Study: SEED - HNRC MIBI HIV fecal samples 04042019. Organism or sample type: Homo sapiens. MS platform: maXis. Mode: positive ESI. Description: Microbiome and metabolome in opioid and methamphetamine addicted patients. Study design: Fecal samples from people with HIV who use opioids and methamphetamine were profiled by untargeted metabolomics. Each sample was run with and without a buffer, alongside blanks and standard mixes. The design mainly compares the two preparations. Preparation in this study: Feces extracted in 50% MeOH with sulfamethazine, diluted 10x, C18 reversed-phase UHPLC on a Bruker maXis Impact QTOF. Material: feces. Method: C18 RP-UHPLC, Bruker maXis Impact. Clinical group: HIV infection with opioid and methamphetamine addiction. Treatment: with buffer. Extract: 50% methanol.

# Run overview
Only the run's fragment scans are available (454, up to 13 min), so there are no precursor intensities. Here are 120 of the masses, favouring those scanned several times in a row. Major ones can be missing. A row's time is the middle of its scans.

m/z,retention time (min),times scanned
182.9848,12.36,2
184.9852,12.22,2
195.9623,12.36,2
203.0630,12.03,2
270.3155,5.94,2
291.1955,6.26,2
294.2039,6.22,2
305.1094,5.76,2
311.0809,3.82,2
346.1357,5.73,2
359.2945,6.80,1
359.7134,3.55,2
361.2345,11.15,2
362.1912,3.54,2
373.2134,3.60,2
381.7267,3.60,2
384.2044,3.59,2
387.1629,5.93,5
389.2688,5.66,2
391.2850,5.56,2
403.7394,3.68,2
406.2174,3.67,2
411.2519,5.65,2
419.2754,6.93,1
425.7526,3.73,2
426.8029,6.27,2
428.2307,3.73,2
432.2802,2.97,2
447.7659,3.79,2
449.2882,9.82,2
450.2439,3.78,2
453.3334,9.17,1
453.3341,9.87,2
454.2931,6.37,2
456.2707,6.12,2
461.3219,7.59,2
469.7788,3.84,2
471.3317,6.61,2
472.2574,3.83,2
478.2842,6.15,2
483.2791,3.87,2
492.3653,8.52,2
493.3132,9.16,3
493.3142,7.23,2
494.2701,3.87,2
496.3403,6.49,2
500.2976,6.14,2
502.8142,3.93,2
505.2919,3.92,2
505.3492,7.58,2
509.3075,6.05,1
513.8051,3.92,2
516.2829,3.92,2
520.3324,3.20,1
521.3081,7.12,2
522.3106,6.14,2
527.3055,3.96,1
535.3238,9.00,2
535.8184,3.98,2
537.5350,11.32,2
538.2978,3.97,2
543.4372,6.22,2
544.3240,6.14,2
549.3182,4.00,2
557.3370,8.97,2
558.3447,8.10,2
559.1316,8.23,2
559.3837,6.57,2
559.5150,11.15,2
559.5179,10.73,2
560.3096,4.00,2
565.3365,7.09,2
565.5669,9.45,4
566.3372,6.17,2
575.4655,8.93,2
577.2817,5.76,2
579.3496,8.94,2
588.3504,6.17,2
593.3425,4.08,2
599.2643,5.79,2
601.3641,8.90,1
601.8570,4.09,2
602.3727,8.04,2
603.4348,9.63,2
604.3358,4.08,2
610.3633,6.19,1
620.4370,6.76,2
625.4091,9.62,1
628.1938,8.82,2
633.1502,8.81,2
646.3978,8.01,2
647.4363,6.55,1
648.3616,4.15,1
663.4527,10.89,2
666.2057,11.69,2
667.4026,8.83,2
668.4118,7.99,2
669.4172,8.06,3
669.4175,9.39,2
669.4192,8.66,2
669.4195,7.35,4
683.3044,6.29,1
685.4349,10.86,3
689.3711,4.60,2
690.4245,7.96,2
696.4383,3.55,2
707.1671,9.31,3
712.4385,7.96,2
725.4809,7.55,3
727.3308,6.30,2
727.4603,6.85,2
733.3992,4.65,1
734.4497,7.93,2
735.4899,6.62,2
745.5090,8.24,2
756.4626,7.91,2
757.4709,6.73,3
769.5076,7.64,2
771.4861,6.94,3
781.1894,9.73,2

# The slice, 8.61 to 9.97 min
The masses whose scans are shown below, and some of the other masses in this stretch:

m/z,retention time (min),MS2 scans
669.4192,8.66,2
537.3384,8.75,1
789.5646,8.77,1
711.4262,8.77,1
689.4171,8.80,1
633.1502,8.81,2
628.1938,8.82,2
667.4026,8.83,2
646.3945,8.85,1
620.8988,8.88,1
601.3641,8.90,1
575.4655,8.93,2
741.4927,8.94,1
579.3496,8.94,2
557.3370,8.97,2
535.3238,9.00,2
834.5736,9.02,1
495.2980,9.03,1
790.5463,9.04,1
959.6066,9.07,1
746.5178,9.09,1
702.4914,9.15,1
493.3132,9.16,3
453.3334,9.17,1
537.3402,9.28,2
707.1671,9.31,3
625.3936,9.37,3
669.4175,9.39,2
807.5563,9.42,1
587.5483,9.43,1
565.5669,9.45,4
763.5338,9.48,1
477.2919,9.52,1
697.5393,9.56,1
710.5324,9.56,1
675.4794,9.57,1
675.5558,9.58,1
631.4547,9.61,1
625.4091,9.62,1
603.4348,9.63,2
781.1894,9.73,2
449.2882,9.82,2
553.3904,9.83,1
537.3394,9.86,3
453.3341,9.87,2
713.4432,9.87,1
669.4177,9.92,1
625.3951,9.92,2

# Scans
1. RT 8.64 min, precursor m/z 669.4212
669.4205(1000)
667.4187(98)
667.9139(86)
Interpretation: Tentative composition C34H62NaO11+. Another ion of the same compound would help confirm this.

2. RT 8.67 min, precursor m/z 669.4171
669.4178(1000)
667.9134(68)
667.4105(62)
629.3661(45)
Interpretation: Tentative composition C34H62NaO11+. Another ion of the same compound would help confirm this.

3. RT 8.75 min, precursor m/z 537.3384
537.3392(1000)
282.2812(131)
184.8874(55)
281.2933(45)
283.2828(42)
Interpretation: Tentative composition C28H50NaO8+. Another ion of the same compound would help confirm this.

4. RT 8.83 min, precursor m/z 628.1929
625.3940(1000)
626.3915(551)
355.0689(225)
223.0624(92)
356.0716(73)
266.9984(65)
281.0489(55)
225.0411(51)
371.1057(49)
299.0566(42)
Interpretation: Reads as siloxane background ion. A better scan would help confirm this. Confidence 0.93.

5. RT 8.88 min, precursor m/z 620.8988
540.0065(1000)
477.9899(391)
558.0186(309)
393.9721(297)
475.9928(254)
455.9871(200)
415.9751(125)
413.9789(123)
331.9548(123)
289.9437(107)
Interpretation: Reads as inorganic or metal-containing ion. Confidence 0.80.

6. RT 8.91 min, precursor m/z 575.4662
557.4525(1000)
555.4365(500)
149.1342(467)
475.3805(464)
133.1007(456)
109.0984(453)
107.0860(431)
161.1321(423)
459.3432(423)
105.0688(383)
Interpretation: Tentative composition C36H63O5+. Confidence 0.85.
Peaks:
  105.0688 = C8H9+
  107.0860 = C8H11+
  133.1007 = C10H13+
  161.1321 = C12H17+
  459.3432 = C29H47O4+
  557.4525 = C36H61O4+ (loss of H2O)

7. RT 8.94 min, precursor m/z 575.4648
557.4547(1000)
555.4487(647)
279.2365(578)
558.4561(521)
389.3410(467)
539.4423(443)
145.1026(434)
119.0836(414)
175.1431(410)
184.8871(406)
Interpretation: Tentative composition C36H63O5+.

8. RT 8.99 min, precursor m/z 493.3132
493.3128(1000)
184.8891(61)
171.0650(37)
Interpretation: Ion formula C26H46NaO7+; adduct and structure open. Another ion of the same compound would help confirm this.

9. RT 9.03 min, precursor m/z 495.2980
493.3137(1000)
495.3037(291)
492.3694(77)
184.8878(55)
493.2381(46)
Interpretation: Tentative composition C33H39N2O2+. A better scan would help confirm this. Much of the strong signal is not assigned to this ion.

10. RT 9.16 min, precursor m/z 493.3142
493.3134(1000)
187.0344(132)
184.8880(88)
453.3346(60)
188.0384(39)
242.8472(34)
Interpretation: Ion formula C26H46NaO7+; adduct and structure open. Another ion of the same compound would help confirm this.

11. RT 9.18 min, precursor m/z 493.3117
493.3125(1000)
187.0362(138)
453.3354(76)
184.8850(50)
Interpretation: [M+Na]+ of C26H46O7; best candidate, uncertain: CC(C)(C)CC(C)(C)c1ccc(OCCOCCOCCOCCOCCOCCO)cc1. Confidence 0.65. Class: Benzene and substituted derivatives. Another ion of the same compound would help confirm this.

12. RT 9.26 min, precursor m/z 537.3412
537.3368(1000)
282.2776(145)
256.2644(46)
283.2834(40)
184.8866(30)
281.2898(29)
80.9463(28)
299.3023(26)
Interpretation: Ion formula C28H50NaO8+; adduct and structure open. Another ion of the same compound would help confirm this.

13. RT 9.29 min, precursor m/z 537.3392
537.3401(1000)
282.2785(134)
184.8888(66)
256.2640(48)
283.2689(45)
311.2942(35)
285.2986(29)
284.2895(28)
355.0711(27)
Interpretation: Ion formula C28H50NaO8+; adduct and structure open. Another ion of the same compound would help confirm this.

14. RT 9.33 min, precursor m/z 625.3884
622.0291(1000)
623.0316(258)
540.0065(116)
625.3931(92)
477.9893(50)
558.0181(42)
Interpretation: Tentative composition C32H58NaO10+. Another ion of the same compound would help confirm this. Much of the strong signal is not assigned to this ion.

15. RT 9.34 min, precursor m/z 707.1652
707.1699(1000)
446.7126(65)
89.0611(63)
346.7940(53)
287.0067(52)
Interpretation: Reads as siloxane background ion. A better scan would help confirm this. Confidence 0.93.

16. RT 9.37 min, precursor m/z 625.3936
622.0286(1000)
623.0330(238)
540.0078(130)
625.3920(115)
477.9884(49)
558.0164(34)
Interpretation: Ion formula C32H58NaO10+; adduct and structure open. Another ion of the same compound would help confirm this. Much of the strong signal is not assigned to this ion.

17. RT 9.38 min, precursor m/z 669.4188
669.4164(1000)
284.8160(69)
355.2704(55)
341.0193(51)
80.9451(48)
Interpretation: Ion formula C34H62NaO11+; adduct and structure open. Another ion of the same compound would help confirm this.

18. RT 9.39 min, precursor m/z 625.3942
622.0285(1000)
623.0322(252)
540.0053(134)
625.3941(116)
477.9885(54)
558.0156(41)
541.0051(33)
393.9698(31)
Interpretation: Ion formula C32H58NaO10+; adduct and structure open. Another ion of the same compound would help confirm this. Much of the strong signal is not assigned to this ion.

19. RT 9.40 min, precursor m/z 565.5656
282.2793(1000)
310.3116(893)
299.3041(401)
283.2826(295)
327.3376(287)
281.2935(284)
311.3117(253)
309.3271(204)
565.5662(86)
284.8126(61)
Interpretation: [M+H]+ of C36H72N2O2; probably N-[2-(hexadecanoylamino)ethyl]octadecanamide, CCCCCCCCCCCCCCCCCC(=O)NCCNC(=O)CCCCCCCCCCCCCCC or a near isomer. Confidence 0.73.
Peaks:
  281.2935 = C18H37N2+
  282.2793 = C18H36NO+
  299.3041 = C18H39N2O+
  309.3271 = C20H41N2+
  310.3116 = C20H40NO+
  327.3376 = C20H43N2O+
  565.5662 = C36H73N2O2+ precursor

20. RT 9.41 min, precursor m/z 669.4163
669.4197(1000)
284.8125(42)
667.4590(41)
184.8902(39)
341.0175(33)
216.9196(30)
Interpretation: Ion formula C34H62NaO11+; adduct and structure open. Another ion of the same compound would help confirm this.

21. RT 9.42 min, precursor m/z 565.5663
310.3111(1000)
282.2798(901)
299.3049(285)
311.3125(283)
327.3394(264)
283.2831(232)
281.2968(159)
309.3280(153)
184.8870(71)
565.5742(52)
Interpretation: [M+H]+ of C36H72N2O2; probably N-[2-(hexadecanoylamino)ethyl]octadecanamide, CCCCCCCCCCCCCCCCCC(=O)NCCNC(=O)CCCCCCCCCCCCCCC or a near isomer. Confidence 0.73.
Peaks:
  282.2798 = C18H36NO+
  299.3049 = C18H39N2O+
  310.3111 = C20H40NO+

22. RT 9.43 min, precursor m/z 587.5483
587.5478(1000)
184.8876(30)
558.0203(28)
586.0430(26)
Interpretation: Comes out with scan 19, and the two masses fit one molecule, C36H72N2O2, as [M+H]+ there and [M+Na]+ here. So this ion is probably C36H72N2NaO2+.

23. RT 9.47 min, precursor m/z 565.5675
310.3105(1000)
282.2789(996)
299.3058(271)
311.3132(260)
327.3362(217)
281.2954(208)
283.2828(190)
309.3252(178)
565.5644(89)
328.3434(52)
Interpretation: [M+H]+ of C36H72N2O2; probably N-[2-(hexadecanoylamino)ethyl]octadecanamide, CCCCCCCCCCCCCCCCCC(=O)NCCNC(=O)CCCCCCCCCCCCCCC or a near isomer. Confidence 0.73. Class: Fatty Acyls.
Peaks:
  281.2954 = C18H37N2+
  282.2789 = C18H36NO+
  299.3058 = C18H39N2O+
  309.3252 = C20H41N2+
  310.3105 = C20H40NO+
  327.3362 = C20H43N2O+
  565.5644 = C36H73N2O2+ precursor

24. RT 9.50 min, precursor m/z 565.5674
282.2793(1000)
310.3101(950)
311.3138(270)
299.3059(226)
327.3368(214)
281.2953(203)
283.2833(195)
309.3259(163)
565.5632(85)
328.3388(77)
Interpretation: [M+H]+ of C36H72N2O2; probably N-[2-(hexadecanoylamino)ethyl]octadecanamide, CCCCCCCCCCCCCCCCCC(=O)NCCNC(=O)CCCCCCCCCCCCCCC or a near isomer. Confidence 0.73.
Peaks:
  281.2953 = C18H37N2+
  282.2793 = C18H36NO+
  299.3059 = C18H39N2O+
  309.3259 = C20H41N2+
  310.3101 = C20H40NO+
  327.3368 = C20H43N2O+
  565.5632 = C36H73N2O2+ precursor

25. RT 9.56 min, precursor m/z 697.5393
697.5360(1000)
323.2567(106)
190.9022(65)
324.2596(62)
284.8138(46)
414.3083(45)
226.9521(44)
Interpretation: Ion C42H74NaO6+, likely [M+Na]+ of C42H74O6; structure open. A better scan would help confirm this. Confidence 0.75.
Candidates for C42H74O6 [M+Na]+, with the chance of each:
  CCCCCCC(O)CCCCCCCCCCC(=O)OC1CCC2(C)C(CCC3C2CC(O)C2(C)C(C(C)CCC(=O)O)CCC32)C1 (in silico): 10%
  CCCCCCC(O)CCCCCCCCCCC(=O)OC1CCC2(C)C(C1)CC(O)C1C2CCC2(C)C(C(C)CCC(=O)O)CCC12 (in silico): 3%
  other: 87%

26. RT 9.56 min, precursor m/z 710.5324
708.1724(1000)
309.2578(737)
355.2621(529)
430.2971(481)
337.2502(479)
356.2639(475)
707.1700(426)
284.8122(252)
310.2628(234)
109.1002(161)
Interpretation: Ion formula C44H72NO6+; adduct and structure open. A better scan would help confirm this.

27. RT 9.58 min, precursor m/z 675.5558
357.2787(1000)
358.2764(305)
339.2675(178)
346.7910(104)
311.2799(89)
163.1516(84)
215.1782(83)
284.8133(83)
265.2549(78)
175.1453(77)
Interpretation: Appears at about the same time as scan 25, and the two masses fit one molecule, C42H74O6, as [M+Na]+ there and [M+H]+ here. So this ion is probably C42H75O6+.
Candidates for C42H74O6 [M+H]+, with the chance of each:
  CCCCCCC(O)CCCCCCCCCCC(=O)OC1CCC2(C)C(CCC3C2CC(O)C2(C)C(C(C)CCC(=O)O)CCC32)C1 (in silico): 7%
  CCCCCCC(O)CCCCCCCCCCC(=O)OC1CCC2(C)C(C1)CC(O)C1C2CCC2(C)C(C(C)CCC(=O)O)CCC12 (in silico): 5%
  other: 88%
Peaks:
  215.1782 = C16H23+
  339.2675 = C24H35O+
  357.2787 = C24H37O2+

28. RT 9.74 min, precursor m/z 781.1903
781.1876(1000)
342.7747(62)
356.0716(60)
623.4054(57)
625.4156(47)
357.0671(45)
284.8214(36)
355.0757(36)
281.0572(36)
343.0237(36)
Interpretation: Reads as siloxane background ion. A better scan would help confirm this. Confidence 0.93.

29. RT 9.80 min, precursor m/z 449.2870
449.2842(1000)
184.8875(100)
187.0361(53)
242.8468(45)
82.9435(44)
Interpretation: Ion formula C24H42NaO6+; adduct and structure open. Another ion of the same compound would help confirm this.

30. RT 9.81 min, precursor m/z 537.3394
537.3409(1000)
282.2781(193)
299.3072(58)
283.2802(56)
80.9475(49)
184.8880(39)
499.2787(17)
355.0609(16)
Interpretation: Ion formula C28H50NaO8+; adduct and structure open. Another ion of the same compound would help confirm this.

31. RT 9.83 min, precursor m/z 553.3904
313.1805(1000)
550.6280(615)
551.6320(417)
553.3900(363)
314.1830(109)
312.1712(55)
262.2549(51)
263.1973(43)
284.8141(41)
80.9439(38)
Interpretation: Tentative composition C30H58NaO5S+.

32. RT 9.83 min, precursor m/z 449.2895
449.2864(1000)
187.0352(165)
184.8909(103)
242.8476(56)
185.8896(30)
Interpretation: Ion formula C24H42NaO6+; adduct and structure open. Another ion of the same compound would help confirm this.

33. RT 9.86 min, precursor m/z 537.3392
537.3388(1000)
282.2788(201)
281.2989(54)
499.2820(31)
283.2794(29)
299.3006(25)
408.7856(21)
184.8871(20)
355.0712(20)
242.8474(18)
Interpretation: Tentative composition C28H50NaO8+. Another ion of the same compound would help confirm this.

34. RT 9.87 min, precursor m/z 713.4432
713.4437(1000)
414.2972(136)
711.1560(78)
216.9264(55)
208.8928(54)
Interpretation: Tentative composition C36H66NaO12+. Another ion of the same compound would help confirm this.

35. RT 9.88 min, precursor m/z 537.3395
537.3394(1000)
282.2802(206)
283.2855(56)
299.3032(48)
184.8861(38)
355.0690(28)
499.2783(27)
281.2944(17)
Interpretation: Ion formula C28H50NaO8+; adduct and structure open. Another ion of the same compound would help confirm this.

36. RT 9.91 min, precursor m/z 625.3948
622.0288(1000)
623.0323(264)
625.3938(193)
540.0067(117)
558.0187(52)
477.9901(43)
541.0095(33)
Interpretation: Ion formula C32H58NaO10+; adduct and structure open. Another ion of the same compound would help confirm this. Much of the strong signal is not assigned to this ion.

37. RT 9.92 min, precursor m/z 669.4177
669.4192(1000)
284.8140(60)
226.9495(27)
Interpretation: Ion formula C34H62NaO11+; adduct and structure open. Another ion of the same compound would help confirm this.

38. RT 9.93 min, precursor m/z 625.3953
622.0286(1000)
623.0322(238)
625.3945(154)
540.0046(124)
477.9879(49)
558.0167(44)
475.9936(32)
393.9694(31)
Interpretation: Ion formula C32H58NaO10+; adduct and structure open. Another ion of the same compound would help confirm this. Much of the strong signal is not assigned to this ion.

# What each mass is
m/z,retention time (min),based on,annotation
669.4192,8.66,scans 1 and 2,tentatively C34H62NaO11+
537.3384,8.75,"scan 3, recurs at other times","tentatively C28H50NaO8+ (perhaps background, or a peak's tail)"
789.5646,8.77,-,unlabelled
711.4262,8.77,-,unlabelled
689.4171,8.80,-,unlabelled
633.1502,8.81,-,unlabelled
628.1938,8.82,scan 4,probably a siloxane background ion
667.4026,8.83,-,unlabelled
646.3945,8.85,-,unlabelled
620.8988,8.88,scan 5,probably an inorganic or metal-containing ion
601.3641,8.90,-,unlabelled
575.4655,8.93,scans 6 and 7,tentatively C36H63O5+
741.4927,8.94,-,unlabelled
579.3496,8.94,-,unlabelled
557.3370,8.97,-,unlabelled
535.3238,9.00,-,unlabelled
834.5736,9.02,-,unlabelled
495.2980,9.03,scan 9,tentatively C33H39N2O2+ (the spectrum may be mixed)
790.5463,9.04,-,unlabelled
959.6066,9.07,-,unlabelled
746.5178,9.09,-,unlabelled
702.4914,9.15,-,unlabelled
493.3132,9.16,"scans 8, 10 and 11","tentatively CC(C)(C)CC(C)(C)c1ccc(OCCOCCOCCOCCOCCOCCO)cc1, C26H46O7 [M+Na]+, usually a lab contaminant"
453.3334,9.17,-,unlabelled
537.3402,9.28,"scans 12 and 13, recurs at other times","probably C28H50NaO8+ (perhaps background, or a peak's tail)"
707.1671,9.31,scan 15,probably a siloxane background ion
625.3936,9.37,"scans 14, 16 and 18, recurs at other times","tentatively C32H58NaO10+ (the spectrum may be mixed) (perhaps background, or a peak's tail)"
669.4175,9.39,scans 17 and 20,probably C34H62NaO11+
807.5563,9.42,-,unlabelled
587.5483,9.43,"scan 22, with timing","probably [M+Na]+ of the molecule that gives 565.5669 (likely N-[2-(hexadecanoylamino)ethyl]octadecanamide or an isomer), usually a lab contaminant"
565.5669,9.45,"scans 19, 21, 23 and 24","likely N-[2-(hexadecanoylamino)ethyl]octadecanamide or an isomer, C36H72N2O2 [M+H]+, usually a lab contaminant"
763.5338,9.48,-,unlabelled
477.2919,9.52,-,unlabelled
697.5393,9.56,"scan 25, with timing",probably [M+Na]+ of the molecule that gives 675.5558 (C42H74O6)
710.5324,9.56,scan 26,probably C44H72NO6+
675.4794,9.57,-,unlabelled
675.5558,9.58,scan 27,probably C42H74O6 [M+H]+
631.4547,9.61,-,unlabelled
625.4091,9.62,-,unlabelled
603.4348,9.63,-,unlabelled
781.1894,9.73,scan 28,probably a siloxane background ion
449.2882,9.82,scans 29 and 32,probably C24H42NaO6+
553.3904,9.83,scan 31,tentatively C30H58NaO5S+
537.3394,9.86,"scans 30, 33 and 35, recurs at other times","probably C28H50NaO8+ (perhaps background, or a peak's tail)"
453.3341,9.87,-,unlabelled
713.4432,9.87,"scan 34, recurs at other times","tentatively C36H66NaO12+ (perhaps background, or a peak's tail)"
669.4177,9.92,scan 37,probably C34H62NaO11+
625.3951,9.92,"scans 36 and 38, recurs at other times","probably C32H58NaO10+ (the spectrum may be mixed) (perhaps background, or a peak's tail)"

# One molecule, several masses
- At 9.45 min, 2 masses probably come from one molecule, likely N-[2-(hexadecanoylamino)ethyl]octadecanamide or an isomer (C36H72N2O2), usually a lab contaminant: 565.5669 [M+H]+ and 587.5483 [M+Na]+.
- At 9.58 min, 2 masses probably come from one molecule, C42H74O6: 675.5558 [M+H]+ and 697.5393 [M+Na]+.